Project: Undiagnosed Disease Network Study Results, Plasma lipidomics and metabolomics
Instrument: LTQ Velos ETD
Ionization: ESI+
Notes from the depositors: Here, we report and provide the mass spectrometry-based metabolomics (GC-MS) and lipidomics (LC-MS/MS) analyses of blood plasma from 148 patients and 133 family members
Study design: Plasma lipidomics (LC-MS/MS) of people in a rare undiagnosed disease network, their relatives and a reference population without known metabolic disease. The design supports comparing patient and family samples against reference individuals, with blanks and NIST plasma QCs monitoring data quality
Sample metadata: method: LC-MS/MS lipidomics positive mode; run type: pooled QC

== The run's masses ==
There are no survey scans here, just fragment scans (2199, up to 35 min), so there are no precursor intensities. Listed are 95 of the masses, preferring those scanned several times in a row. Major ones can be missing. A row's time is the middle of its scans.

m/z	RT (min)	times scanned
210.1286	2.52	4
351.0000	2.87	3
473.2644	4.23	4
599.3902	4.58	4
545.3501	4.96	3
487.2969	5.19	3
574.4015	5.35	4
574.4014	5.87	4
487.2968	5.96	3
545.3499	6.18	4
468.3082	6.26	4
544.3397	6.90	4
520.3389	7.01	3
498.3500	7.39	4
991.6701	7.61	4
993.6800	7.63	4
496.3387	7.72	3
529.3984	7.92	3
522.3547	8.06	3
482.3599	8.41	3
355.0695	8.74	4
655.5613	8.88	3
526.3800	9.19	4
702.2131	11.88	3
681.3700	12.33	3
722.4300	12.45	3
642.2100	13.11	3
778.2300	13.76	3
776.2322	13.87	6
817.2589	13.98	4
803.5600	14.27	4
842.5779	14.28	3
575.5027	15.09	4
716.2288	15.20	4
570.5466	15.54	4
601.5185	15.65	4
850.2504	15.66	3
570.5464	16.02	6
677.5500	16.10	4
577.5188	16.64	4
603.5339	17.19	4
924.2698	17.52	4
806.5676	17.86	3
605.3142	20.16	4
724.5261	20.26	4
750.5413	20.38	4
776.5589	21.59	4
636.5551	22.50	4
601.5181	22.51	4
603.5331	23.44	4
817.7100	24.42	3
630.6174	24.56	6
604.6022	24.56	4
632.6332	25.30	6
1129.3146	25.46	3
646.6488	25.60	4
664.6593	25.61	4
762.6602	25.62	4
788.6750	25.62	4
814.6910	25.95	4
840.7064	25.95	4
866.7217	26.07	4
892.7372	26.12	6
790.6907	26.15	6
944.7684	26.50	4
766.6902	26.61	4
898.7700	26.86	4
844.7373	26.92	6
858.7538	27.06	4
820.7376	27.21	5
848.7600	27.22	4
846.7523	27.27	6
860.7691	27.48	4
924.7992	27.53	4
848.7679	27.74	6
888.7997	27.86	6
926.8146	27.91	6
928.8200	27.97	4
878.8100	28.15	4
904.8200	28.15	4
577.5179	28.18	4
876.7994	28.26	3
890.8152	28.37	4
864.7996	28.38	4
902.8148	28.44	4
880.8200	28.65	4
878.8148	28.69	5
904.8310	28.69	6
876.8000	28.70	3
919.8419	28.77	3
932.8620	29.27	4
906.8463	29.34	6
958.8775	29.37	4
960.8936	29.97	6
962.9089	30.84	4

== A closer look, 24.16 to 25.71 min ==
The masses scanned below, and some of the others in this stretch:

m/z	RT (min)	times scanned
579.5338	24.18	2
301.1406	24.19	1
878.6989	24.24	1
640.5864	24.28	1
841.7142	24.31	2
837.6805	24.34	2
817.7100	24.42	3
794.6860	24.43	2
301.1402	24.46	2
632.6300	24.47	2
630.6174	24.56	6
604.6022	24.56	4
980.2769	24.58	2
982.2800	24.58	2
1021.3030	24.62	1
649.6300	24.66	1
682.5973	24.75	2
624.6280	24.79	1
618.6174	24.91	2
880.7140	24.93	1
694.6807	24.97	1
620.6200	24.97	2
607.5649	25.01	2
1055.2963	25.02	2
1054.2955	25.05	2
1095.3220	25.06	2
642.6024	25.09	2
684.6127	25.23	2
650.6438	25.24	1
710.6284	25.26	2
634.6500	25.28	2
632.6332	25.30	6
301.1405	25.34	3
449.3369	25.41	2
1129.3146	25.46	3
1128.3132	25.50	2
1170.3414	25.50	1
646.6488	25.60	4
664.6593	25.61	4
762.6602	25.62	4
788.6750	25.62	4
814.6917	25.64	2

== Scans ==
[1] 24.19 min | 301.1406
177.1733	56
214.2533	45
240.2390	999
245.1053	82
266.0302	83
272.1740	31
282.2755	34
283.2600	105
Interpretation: The ion is C16H22NaO4+. Another ion of the same compound would help confirm this. Much of the strong signal is not assigned to this ion.

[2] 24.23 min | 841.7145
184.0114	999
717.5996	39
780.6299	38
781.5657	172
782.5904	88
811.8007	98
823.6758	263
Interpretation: Best ion formula, uncertain: C49H98N2O6P+. This scan alone may not settle the call.

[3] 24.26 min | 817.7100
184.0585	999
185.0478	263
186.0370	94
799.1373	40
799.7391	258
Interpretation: Best ion formula, uncertain: C47H98N2O6P+. This scan alone may not settle the call. Much of the strong signal is not assigned to this ion.

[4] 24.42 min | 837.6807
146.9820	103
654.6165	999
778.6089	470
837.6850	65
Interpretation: Precursor loses C3H9N to 778.6089. Assigned ions: 778.6089 C44H86NNaO6P+, 146.9820 C2H5NaO4P+. Probably SM 42:1;O2, C47H95N2O6P, as [M+Na]+. Confidence 0.83.

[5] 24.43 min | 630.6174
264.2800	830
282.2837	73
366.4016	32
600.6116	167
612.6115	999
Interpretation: Best ion formula, uncertain: C42H80NO2+. This scan alone may not settle the call.

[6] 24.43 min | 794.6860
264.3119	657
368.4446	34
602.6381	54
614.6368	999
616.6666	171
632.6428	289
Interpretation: The ion is C48H92NO7+. This scan alone may not settle the call.

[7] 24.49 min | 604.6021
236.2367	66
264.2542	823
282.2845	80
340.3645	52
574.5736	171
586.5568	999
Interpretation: The ion is C40H78NO2+. This scan alone may not settle the call. Much of the strong signal is not assigned to this ion.

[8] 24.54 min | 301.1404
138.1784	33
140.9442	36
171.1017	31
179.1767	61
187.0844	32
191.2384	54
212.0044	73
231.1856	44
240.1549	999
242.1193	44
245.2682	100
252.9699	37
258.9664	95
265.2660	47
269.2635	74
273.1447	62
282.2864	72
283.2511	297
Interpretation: The ion is C16H22NaO4+. Another ion of the same compound would help confirm this. Much of the strong signal is not assigned to this ion.

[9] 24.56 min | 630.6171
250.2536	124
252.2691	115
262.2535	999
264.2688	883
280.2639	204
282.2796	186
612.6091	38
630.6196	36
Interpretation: Fragments: 282.2796 C18H36NO+, 280.2639 C18H34NO+, 264.2688 C18H34N+, 262.2535 C18H32N+, 252.2691 C17H34N+, 250.2536 C17H32N+. Cer 42:2;O2, C42H81NO3, [M+H-H2O]+; ceramide by its class-specific fragments.

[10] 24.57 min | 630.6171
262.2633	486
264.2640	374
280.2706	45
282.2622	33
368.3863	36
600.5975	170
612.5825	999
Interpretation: Reads as inorganic or metal-containing ion. This scan alone may not settle the call. Confidence 0.78.

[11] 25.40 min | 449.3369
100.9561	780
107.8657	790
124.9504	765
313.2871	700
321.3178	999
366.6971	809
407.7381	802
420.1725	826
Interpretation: Best ion formula, uncertain: C26H45N2O4+. This scan alone may not settle the call.

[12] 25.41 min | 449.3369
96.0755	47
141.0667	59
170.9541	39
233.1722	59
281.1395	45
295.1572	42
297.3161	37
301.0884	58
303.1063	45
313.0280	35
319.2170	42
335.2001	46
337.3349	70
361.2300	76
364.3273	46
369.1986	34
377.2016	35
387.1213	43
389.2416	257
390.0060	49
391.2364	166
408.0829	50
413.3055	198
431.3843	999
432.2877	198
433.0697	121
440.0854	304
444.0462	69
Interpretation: Best ion formula, uncertain: C26H45N2O4+. This scan alone may not settle the call. Much of the strong signal is not assigned to this ion.

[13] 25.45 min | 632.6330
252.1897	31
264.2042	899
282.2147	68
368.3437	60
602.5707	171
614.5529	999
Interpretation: The ion is C42H82NO2+. This scan alone may not settle the call. Much of the strong signal is not assigned to this ion.

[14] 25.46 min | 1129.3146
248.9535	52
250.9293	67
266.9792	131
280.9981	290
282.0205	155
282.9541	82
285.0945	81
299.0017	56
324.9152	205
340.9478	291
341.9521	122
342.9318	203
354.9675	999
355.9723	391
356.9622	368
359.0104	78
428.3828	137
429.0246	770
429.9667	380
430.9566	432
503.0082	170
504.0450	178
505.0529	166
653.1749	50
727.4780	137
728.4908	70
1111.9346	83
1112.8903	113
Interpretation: Reads as siloxane background ion. This scan alone may not settle the call. Confidence 0.93.

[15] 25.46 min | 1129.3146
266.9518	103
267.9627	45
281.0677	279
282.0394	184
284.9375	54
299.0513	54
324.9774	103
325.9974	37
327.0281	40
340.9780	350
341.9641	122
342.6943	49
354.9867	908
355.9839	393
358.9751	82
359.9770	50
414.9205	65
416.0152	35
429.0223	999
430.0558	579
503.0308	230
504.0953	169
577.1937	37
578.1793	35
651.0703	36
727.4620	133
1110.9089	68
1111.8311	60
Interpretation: Reads as siloxane background ion. This scan alone may not settle the call. Confidence 0.93.

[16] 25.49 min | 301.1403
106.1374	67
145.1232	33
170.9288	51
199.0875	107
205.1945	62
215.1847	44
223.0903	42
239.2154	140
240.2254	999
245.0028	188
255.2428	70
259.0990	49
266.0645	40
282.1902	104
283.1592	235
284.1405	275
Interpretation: Best ion formula, uncertain: C16H22NaO4+. This scan alone may not settle the call. Much of the strong signal is not assigned to this ion.

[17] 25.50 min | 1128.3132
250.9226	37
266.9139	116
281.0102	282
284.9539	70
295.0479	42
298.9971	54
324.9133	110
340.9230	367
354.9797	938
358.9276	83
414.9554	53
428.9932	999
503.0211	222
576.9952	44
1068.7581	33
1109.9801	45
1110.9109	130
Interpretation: Reads as siloxane background ion. This scan alone may not settle the call. Confidence 0.93.

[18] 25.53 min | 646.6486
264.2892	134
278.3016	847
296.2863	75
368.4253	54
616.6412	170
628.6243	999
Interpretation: Reads as inorganic or metal-containing ion. Confidence 0.80.

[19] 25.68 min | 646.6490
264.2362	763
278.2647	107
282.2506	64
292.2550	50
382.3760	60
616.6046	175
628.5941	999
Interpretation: Best ion formula, uncertain: C43H84NO2+. This scan alone may not settle the call. Much of the strong signal is not assigned to this ion.

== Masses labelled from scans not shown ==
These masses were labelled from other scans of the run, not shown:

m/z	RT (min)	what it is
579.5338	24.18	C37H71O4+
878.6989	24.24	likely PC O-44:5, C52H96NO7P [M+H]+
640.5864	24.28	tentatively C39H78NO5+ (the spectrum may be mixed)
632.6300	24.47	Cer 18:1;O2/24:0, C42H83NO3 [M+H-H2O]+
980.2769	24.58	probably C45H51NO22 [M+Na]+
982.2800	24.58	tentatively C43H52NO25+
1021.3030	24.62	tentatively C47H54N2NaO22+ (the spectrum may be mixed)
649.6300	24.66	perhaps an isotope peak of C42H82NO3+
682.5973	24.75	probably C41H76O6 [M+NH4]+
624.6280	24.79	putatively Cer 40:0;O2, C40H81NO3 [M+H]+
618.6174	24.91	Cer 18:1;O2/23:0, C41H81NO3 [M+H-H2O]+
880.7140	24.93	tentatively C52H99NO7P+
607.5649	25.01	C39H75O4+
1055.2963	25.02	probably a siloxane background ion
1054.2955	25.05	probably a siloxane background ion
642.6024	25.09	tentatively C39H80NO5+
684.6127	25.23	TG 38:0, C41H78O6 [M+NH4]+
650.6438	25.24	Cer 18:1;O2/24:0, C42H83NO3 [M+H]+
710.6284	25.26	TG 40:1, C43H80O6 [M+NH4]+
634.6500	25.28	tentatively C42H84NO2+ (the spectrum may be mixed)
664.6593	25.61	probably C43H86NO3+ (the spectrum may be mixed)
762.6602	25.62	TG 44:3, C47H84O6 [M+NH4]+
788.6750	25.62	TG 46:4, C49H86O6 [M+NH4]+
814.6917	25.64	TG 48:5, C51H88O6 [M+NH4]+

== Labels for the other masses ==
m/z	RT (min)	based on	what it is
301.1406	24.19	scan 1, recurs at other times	probably C16H22NaO4+ (the spectrum may be mixed) (perhaps background, or a peak's tail)
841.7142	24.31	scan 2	tentatively C49H98N2O6P+
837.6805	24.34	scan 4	likely SM 42:1;O2, C47H95N2O6P [M+Na]+
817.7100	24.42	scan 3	tentatively C47H98N2O6P+ (the spectrum may be mixed)
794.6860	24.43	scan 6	probably C48H92NO7+
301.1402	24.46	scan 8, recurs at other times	probably C16H22NaO4+ (the spectrum may be mixed) (perhaps background, or a peak's tail)
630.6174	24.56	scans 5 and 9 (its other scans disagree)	Cer 42:2;O2, C42H81NO3 [M+H-H2O]+
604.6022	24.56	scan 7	probably C40H78NO2+ (the spectrum may be mixed)
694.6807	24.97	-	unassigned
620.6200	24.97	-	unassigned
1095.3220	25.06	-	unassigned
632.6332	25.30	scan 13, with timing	probably [M+H-H2O]+ of the molecule that gives 650.6438 (Cer 18:1;O2/24:0)
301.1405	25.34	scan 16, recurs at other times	tentatively C16H22NaO4+ (the spectrum may be mixed) (perhaps background, or a peak's tail)
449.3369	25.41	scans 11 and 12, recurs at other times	tentatively C26H45N2O4+ (perhaps background, or a peak's tail)
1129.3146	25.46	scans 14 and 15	probably a siloxane background ion
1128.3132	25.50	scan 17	probably a siloxane background ion
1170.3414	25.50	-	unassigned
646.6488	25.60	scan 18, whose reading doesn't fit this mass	unassigned

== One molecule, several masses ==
- At 25.24 min, 2 masses probably come from one molecule, Cer 18:1;O2/24:0 (C42H83NO3): 650.6438 [M+H]+ and 632.6332 [M+H-H2O]+.